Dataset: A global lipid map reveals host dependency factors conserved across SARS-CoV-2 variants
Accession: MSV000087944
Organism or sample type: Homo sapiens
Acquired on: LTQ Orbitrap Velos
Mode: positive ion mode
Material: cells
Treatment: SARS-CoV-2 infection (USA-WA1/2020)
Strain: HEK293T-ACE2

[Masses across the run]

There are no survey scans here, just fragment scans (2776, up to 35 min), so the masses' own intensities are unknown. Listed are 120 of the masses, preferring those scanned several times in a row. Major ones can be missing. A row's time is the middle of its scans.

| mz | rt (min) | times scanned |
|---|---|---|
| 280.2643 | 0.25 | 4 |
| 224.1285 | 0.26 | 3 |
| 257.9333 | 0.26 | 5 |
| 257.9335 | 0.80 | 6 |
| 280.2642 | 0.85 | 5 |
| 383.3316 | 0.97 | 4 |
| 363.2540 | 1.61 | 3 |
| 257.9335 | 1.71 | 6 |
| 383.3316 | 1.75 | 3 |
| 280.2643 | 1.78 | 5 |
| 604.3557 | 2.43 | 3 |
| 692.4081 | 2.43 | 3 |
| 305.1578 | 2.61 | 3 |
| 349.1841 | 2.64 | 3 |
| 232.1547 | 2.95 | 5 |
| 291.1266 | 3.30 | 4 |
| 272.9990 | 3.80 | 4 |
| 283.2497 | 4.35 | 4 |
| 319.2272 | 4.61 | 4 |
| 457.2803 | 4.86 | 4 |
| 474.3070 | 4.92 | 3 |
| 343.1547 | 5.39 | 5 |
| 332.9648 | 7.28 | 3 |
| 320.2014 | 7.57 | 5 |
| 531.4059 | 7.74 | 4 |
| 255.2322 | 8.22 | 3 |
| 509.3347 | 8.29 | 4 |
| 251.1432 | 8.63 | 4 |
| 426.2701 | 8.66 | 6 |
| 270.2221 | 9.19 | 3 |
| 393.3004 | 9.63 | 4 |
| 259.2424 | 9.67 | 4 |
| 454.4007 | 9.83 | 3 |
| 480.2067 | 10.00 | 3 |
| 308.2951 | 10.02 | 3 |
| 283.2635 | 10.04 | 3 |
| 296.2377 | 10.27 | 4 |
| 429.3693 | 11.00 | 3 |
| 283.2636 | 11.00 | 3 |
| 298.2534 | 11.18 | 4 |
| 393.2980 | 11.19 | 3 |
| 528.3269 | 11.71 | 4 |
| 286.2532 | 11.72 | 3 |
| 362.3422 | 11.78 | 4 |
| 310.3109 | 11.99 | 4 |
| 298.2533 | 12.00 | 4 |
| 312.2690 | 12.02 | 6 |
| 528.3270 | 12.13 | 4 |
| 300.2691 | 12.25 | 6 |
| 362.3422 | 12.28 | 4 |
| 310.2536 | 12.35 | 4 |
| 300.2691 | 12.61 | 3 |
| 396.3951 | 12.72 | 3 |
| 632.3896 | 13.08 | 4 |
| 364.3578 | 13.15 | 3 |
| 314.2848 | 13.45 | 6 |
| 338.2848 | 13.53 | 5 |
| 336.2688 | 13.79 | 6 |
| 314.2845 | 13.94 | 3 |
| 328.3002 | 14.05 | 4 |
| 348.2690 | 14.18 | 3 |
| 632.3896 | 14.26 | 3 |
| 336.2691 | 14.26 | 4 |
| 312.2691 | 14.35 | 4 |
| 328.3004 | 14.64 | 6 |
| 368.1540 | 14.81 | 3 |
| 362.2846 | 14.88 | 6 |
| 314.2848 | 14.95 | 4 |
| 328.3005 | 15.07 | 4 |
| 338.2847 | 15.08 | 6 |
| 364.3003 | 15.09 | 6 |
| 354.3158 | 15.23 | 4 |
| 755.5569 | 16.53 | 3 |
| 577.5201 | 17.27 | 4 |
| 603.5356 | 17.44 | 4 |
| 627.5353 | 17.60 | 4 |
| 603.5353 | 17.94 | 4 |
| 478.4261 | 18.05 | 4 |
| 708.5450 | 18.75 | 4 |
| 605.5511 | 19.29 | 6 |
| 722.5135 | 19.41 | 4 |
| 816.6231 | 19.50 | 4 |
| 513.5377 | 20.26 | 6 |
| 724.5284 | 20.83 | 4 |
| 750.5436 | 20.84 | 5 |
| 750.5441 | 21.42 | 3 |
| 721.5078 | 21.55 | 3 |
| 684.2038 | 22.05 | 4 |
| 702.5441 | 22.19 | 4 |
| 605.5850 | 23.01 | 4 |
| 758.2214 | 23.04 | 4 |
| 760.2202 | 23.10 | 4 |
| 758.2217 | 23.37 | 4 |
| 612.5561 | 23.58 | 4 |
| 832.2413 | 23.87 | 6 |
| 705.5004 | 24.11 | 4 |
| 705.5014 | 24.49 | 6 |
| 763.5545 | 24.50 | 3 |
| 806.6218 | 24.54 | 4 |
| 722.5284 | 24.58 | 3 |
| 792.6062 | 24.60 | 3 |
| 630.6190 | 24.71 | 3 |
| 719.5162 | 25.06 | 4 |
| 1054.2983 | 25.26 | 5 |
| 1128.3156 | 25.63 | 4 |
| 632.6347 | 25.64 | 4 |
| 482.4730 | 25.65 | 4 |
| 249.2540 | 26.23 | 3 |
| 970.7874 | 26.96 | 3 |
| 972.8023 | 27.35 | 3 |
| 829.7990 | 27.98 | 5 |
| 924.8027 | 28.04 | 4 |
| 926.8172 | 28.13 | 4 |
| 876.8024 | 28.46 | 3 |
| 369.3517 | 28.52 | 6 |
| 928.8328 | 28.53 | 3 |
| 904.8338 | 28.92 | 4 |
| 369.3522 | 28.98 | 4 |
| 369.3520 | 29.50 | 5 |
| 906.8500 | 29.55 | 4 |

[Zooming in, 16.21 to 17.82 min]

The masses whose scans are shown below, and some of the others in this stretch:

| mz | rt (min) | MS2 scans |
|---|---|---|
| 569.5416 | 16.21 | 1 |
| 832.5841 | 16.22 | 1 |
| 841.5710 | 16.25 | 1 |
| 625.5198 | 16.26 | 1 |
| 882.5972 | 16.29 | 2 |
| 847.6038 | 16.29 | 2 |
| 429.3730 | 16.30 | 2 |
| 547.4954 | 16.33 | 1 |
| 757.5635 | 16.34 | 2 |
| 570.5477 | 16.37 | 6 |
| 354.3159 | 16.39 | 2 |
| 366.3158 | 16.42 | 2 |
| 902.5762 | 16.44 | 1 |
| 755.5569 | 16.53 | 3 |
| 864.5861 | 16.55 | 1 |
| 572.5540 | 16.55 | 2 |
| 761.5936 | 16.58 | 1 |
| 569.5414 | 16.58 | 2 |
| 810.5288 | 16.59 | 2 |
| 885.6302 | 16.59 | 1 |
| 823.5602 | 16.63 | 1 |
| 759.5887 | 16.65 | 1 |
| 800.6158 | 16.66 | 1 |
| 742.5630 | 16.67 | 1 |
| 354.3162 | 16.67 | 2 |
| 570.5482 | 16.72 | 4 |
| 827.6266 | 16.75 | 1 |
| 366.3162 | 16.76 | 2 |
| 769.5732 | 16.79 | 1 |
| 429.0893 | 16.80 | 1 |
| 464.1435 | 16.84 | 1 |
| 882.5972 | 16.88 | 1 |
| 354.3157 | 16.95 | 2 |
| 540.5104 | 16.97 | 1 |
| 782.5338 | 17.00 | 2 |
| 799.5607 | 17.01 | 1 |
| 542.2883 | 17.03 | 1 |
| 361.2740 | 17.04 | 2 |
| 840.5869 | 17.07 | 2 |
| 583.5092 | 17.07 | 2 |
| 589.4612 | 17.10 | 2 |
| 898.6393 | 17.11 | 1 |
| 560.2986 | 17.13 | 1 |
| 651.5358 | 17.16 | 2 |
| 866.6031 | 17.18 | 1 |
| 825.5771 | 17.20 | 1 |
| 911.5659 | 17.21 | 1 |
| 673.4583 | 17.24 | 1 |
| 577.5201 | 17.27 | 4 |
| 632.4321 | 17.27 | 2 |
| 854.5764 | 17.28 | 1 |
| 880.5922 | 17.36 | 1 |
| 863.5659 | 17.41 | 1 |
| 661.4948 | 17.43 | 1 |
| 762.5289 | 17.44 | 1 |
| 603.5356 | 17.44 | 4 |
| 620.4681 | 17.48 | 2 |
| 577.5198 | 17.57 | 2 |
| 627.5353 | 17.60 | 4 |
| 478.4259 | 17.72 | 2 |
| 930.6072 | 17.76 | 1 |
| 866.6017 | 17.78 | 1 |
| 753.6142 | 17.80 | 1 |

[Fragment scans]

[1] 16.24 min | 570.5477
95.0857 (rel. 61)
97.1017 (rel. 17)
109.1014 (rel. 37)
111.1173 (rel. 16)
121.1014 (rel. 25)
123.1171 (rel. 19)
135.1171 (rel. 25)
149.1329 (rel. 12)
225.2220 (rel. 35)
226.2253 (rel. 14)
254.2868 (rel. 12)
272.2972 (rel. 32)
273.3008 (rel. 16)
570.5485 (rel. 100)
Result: Fragments with one fitting formula: 149.1329 C11H17+, 135.1171 C10H15+, 123.1171 C9H15+, 121.1014 C9H13+, 111.1173 C8H15+, 109.1014 C8H13+, 97.1017 C7H13+, 95.0857 C7H11+. Formula candidates: C35H72NO4+, score 0.26. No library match.

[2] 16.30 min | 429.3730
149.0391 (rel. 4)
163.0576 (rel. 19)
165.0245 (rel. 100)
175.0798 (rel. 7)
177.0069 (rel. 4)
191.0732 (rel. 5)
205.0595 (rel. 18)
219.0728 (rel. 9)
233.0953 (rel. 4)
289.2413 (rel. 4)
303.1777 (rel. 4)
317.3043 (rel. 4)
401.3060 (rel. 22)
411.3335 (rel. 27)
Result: The ion is C29H49O2+. This scan alone may not settle the call. Much of the strong signal is not assigned to this ion.

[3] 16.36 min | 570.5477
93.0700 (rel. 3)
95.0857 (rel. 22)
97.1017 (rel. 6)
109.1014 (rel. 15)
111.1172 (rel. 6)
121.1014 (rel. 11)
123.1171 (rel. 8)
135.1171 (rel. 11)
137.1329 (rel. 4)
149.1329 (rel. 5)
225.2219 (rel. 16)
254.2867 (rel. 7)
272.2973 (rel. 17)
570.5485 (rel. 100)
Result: Fragments with one fitting formula: 149.1329 C11H17+, 137.1329 C10H17+, 135.1171 C10H15+, 123.1171 C9H15+, 121.1014 C9H13+, 111.1172 C8H15+, 109.1014 C8H13+, 97.1017 C7H13+, 95.0857 C7H11+, 93.0700 C7H9+. No confident formula. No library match.

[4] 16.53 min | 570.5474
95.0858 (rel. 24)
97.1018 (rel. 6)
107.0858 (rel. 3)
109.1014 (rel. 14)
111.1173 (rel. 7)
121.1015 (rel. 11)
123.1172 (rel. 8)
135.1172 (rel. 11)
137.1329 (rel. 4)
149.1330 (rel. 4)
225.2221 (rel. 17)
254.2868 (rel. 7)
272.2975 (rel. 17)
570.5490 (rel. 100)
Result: Tentative composition C35H72NO4+. This scan alone may not settle the call. Confidence 0.75.
Fragment ions: 570.5490 C35H72NO4+ precursor; 225.2221 C15H29O+; 149.1330 C11H17+; 137.1329 C10H17+; 135.1172 C10H15+; 123.1172 C9H15+; 121.1015 C9H13+; 111.1173 C8H15+; 109.1014 C8H13+; 107.0858 C8H11+; 97.1018 C7H13+; 95.0858 C7H11+

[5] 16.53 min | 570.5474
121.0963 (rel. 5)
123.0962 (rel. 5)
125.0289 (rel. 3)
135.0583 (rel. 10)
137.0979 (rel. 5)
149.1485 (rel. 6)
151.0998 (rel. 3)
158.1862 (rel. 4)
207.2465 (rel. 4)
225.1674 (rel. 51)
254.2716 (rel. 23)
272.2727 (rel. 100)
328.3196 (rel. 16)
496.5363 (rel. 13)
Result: Tentative composition C35H72NO4+. This scan alone may not settle the call.

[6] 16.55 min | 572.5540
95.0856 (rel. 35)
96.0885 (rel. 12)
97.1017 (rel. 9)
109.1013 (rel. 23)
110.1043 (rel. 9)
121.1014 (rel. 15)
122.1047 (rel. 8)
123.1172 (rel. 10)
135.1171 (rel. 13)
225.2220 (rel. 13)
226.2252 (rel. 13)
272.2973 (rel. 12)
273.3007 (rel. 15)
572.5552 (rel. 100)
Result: Fragments with one fitting formula: 135.1171 C10H15+, 123.1172 C9H15+, 121.1014 C9H13+, 109.1013 C8H13+, 97.1017 C7H13+, 95.0856 C7H11+. No confident formula. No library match.

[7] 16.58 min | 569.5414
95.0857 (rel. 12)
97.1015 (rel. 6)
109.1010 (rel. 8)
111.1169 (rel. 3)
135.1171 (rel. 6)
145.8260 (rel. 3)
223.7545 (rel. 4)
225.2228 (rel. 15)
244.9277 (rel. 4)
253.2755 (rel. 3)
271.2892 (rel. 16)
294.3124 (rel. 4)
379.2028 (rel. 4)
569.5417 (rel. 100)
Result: Fragments with one fitting formula: 135.1171 C10H15+, 111.1169 C8H15+, 109.1010 C8H13+, 97.1015 C7H13+, 95.0857 C7H11+. No confident formula. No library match.

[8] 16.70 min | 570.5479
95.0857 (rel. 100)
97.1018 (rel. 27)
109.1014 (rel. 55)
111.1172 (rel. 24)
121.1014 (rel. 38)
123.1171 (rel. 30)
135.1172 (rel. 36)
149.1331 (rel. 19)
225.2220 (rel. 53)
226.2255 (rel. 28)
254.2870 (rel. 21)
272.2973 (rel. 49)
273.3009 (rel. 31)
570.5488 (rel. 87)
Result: Tentative composition C35H72NO4+. This scan alone may not settle the call. Confidence 0.70.
Fragment ions: 570.5488 C35H72NO4+ precursor; 225.2220 C15H29O+; 149.1331 C11H17+; 135.1172 C10H15+; 123.1171 C9H15+; 121.1014 C9H13+; 111.1172 C8H15+; 109.1014 C8H13+; 97.1018 C7H13+; 95.0857 C7H11+

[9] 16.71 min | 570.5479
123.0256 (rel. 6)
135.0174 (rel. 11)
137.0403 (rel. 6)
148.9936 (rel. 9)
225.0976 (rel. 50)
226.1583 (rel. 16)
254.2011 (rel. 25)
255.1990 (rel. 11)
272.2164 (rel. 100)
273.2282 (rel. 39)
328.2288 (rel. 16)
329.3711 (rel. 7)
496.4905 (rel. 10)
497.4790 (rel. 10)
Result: Tentative composition C35H72NO4+. This scan alone may not settle the call.

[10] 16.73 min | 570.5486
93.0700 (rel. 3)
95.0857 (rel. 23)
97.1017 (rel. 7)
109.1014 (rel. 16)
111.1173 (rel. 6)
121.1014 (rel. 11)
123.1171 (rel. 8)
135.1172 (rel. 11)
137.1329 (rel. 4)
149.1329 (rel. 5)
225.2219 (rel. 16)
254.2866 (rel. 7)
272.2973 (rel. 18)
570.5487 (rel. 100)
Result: Tentative composition C35H72NO4+. This scan alone may not settle the call. Confidence 0.53.
Fragment ions: 570.5487 C35H72NO4+ precursor; 225.2219 C15H29O+; 149.1329 C11H17+; 137.1329 C10H17+; 135.1172 C10H15+; 123.1171 C9H15+; 121.1014 C9H13+; 111.1173 C8H15+; 109.1014 C8H13+; 97.1017 C7H13+; 95.0857 C7H11+; 93.0700 C7H9+

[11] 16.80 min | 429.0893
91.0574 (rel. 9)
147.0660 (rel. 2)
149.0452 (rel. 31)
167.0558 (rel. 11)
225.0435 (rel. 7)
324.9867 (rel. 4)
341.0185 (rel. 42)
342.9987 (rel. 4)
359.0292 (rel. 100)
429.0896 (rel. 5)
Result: Likely siloxane background ion. Confidence 0.95.

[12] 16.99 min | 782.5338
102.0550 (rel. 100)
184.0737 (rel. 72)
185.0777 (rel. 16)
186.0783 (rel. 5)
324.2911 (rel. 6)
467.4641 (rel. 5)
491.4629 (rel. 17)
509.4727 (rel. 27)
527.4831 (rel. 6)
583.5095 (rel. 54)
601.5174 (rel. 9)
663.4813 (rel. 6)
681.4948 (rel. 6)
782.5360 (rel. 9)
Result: Tentative composition C43H77NO9P+.
Fragment ions: 782.5360 C43H77NO9P+ precursor; 583.5095 C39H67O3+; 527.4831 C36H63O2+; 509.4727 C36H61O+; 491.4629 C36H59+; 324.2911 C20H38NO2+; 184.0737 C5H15NO4P+; 102.0550 C4H8NO2+

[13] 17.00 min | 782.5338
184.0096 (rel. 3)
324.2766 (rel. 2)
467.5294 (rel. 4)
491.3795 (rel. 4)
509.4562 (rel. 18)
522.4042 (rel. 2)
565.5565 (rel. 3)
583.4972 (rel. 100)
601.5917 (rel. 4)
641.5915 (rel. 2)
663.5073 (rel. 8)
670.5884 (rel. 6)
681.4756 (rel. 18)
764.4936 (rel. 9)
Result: Tentative composition C43H77NO9P+.
Fragment ions: 601.5917 C41H77O2+; 583.4972 C38H65NO3+•; 509.4562 C32H61O4+

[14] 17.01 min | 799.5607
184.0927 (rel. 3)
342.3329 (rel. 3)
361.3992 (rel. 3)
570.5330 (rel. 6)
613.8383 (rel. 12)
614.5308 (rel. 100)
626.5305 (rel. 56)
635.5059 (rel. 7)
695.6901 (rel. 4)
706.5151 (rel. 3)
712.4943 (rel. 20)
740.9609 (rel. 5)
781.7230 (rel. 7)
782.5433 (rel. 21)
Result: Tentative composition C43H80N2O9P+.
Fragment ions: 712.4943 C39H71NO8P+

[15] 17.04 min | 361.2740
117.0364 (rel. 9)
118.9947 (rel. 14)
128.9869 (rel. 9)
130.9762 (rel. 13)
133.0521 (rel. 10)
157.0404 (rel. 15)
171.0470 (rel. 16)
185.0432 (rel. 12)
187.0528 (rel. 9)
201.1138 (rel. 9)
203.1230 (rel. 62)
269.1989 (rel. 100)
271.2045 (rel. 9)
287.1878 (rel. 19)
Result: Tentative composition C23H37O3+. Much of the strong signal is not assigned to this ion.

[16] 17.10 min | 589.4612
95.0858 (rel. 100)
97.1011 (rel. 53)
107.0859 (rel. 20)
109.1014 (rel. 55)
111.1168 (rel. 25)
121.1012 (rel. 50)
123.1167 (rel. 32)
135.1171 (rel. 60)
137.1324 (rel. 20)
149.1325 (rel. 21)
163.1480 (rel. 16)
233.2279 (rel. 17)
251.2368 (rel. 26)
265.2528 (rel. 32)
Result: Fragments with one fitting formula: 163.1480 C12H19+, 149.1325 C11H17+, 137.1324 C10H17+, 135.1171 C10H15+, 123.1167 C9H15+, 121.1012 C9H13+, 111.1168 C8H15+, 109.1014 C8H13+, 107.0859 C8H11+, 97.1011 C7H13+, 95.0858 C7H11+. Formula candidates: C40H61O3+, score 0.37. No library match.

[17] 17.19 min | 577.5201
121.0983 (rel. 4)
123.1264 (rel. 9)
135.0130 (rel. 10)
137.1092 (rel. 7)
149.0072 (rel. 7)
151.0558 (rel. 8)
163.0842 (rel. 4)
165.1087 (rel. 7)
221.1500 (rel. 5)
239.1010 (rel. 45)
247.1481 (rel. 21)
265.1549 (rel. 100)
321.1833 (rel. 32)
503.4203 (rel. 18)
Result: The ion is C37H69O4+. This scan alone may not settle the call. Much of the strong signal is not assigned to this ion.

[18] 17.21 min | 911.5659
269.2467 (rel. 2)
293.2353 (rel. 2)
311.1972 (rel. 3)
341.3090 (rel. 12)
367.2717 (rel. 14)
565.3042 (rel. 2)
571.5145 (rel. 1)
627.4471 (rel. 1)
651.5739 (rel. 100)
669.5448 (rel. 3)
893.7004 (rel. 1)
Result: Probably PI 40:6, C49H83O13P, as [M+H]+. This scan alone may not settle the call. Confidence 0.75.
Fragment ions: 651.5739 C44H75O3+

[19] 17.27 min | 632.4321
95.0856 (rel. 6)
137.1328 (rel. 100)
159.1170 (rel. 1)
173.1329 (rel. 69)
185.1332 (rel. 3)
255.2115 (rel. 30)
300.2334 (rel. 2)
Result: Formula candidates: C40H58NO5+, score 0.81. Assuming C40H58NO5+: assigned product ions: 255.2115 C19H27+, 173.1329 C13H17+, 137.1328 C10H17+, 95.0856 C7H11+. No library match.

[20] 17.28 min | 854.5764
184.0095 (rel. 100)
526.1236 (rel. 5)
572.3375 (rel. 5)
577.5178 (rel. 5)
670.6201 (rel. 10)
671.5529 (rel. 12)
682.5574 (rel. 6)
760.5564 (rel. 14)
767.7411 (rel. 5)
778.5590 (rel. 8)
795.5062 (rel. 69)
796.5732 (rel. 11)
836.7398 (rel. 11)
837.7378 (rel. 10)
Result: Tentative composition C43H85NO13P+.

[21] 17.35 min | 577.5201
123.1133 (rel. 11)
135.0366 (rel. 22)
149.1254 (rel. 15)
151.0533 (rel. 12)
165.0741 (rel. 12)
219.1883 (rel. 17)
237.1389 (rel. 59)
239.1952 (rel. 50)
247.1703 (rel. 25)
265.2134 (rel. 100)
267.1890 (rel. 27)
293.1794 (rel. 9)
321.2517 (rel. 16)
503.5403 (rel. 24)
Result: The ion is C37H69O4+. This scan alone may not settle the call. Much of the strong signal is not assigned to this ion.

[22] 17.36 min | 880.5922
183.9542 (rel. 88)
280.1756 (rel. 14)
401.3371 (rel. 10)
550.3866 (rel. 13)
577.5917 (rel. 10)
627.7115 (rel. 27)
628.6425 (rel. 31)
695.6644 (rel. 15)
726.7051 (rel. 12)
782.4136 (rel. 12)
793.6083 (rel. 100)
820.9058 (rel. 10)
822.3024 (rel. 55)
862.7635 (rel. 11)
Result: Tentative composition C45H87NO13P+. This scan alone may not settle the call.

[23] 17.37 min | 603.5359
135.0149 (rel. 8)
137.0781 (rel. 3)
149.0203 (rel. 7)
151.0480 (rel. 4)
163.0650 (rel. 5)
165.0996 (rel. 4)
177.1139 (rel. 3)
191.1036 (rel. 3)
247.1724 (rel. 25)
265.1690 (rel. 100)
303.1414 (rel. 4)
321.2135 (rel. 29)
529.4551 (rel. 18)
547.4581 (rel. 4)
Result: The ion is C39H71O4+. This scan alone may not settle the call. Much of the strong signal is not assigned to this ion.

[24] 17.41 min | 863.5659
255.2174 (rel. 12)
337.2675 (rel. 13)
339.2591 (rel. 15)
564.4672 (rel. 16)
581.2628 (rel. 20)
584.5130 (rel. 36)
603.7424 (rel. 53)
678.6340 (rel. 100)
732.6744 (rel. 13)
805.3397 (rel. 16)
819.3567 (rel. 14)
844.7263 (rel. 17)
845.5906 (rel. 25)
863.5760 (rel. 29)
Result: Tentative composition C45H84O13P+. This ion alone may not settle the call. Much of the strong signal is not assigned to this ion.

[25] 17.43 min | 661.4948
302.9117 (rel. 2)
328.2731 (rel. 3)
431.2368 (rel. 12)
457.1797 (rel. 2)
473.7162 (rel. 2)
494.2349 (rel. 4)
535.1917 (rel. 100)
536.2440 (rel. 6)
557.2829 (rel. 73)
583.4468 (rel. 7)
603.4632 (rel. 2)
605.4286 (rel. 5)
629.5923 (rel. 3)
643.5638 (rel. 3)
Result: Tentative composition C42H65N2O4+. This ion alone may not settle the call. Much of the strong signal is not assigned to this ion.

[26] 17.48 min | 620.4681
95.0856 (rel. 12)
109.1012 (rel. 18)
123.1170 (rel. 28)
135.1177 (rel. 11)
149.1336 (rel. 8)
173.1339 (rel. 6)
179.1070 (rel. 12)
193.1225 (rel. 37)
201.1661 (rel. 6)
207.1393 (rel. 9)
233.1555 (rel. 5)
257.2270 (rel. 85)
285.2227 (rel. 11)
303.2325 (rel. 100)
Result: Likely formula C40H58O4 ([M+NH4]+, ion C40H62NO4+). Confidence 0.76. Class: Prenol lipids.
Fragment ions: 303.2325 C20H31O2+; 285.2227 C20H29O+; 257.2270 C19H29+; 207.1393 C13H19O2+; 193.1225 C12H17O2+; 179.1070 C11H15O2+; 149.1336 C11H17+; 135.1177 C10H15+; 123.1170 C9H15+; 109.1012 C8H13+; 95.0856 C7H11+

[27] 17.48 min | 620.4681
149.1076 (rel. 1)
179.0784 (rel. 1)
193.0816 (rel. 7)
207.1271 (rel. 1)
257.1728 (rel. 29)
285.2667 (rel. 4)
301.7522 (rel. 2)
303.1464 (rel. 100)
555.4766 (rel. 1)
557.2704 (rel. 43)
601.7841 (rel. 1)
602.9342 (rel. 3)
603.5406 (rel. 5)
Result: Tentative composition C40H62NO4+. This scan alone may not settle the call. Confidence 0.75.
Fragment ions: 303.1464 C17H21NO4+•

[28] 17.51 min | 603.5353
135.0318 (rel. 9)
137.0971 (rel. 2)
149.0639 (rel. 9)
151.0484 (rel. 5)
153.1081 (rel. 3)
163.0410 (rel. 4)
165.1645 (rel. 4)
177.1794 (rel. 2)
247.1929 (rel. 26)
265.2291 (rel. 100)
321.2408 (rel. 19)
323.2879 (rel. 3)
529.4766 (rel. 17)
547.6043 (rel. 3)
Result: Tentative composition C39H71O4+. This scan alone may not settle the call. Much of the strong signal is not assigned to this ion.

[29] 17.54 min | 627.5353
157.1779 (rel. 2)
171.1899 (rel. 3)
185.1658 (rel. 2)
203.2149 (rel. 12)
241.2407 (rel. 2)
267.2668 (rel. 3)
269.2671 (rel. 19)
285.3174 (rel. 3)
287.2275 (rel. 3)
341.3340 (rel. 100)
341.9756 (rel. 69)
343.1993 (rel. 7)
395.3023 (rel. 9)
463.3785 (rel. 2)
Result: The ion is C41H71O4+. This scan alone may not settle the call. Much of the strong signal is not assigned to this ion.

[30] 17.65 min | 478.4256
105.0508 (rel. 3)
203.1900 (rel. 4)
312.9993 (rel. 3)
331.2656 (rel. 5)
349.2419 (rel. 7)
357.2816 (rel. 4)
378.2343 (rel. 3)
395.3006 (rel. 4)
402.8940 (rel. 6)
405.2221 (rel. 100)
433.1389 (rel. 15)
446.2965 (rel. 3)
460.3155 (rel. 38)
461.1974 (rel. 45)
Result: Tentative composition C30H56NO3+. This scan alone may not settle the call. Much of the strong signal is not assigned to this ion.

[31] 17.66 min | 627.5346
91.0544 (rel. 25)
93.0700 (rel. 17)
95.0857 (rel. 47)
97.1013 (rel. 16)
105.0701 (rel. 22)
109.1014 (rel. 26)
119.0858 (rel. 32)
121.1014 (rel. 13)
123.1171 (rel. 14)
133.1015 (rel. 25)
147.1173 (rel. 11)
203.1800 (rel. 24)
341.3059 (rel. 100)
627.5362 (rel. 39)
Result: Tentative composition C41H71O4+.
Fragment ions: 627.5362 C41H71O4+ precursor; 341.3059 C21H41O3+; 203.1800 C15H23+; 147.1173 C11H15+; 133.1015 C10H13+; 123.1171 C9H15+; 121.1014 C9H13+; 119.0858 C9H11+; 109.1014 C8H13+; 105.0701 C8H9+; 97.1013 C7H13+; 95.0857 C7H11+; 93.0700 C7H9+; 91.0544 C7H7+

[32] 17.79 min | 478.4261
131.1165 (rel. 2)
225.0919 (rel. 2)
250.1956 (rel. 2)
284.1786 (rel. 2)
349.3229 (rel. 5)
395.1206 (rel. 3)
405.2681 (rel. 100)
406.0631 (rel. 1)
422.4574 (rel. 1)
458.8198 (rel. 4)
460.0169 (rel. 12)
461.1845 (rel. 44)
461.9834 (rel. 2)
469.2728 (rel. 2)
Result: Tentative composition C30H56NO3+. This scan alone may not settle the call. Much of the strong signal is not assigned to this ion.

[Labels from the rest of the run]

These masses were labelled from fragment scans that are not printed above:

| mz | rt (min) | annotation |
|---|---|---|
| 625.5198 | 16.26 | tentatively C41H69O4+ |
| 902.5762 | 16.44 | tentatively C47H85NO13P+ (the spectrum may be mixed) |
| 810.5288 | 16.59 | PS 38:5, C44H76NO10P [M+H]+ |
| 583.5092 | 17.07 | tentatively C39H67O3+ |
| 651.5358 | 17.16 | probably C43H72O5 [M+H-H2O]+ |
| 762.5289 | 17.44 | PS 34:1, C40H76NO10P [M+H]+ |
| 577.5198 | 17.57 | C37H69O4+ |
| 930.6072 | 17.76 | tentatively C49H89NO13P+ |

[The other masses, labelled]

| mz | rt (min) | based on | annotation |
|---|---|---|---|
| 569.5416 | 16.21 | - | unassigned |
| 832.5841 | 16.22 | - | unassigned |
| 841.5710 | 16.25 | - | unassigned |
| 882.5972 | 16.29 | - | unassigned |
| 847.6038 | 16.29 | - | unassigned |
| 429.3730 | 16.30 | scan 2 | probably C29H49O2+ (the spectrum may be mixed) |
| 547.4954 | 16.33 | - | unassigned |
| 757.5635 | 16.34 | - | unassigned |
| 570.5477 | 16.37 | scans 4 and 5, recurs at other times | tentatively C35H72NO4+ (perhaps background, or a peak's tail) |
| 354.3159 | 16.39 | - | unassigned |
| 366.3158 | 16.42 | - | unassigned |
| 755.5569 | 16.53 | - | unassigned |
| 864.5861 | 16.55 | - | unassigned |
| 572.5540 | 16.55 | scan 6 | unassigned |
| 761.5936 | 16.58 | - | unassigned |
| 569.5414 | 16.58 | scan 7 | unassigned |
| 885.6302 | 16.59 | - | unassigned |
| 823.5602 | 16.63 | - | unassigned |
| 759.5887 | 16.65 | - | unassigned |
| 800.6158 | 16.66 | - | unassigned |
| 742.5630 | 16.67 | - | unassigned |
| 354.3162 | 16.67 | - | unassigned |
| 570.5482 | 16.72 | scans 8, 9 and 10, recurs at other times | tentatively C35H72NO4+ (perhaps background, or a peak's tail) |
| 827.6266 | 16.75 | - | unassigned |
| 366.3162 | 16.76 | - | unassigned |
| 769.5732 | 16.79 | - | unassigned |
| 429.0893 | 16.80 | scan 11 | probably a siloxane background ion |
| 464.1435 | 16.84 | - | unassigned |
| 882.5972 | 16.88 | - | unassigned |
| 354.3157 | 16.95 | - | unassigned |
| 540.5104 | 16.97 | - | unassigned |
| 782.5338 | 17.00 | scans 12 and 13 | tentatively C43H77NO9P+ |
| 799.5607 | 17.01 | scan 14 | tentatively C43H80N2O9P+ |
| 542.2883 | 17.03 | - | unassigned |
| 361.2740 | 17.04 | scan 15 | tentatively C23H37O3+ (the spectrum may be mixed) |
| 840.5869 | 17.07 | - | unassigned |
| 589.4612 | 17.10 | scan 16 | unassigned |
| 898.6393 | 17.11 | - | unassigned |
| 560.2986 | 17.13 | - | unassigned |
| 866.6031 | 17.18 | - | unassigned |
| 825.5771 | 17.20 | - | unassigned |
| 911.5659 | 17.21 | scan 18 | likely PI 40:6, C49H83O13P [M+H]+ |
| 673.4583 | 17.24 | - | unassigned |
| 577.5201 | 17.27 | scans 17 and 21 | probably C37H69O4+ (the spectrum may be mixed) |
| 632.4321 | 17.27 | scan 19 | unassigned |
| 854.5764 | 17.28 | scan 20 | tentatively C43H85NO13P+ |
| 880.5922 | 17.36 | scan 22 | tentatively C45H87NO13P+ |
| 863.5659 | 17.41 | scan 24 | tentatively C45H84O13P+ (the spectrum may be mixed) |
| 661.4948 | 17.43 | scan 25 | tentatively C42H65N2O4+ (the spectrum may be mixed) |
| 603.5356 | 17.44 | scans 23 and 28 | probably C39H71O4+ (the spectrum may be mixed) |
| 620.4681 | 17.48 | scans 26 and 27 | probably C40H58O4 [M+NH4]+ |
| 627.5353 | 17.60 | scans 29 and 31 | probably C41H71O4+ (the spectrum may be mixed) |
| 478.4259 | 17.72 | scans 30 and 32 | tentatively C30H56NO3+ (the spectrum may be mixed) |
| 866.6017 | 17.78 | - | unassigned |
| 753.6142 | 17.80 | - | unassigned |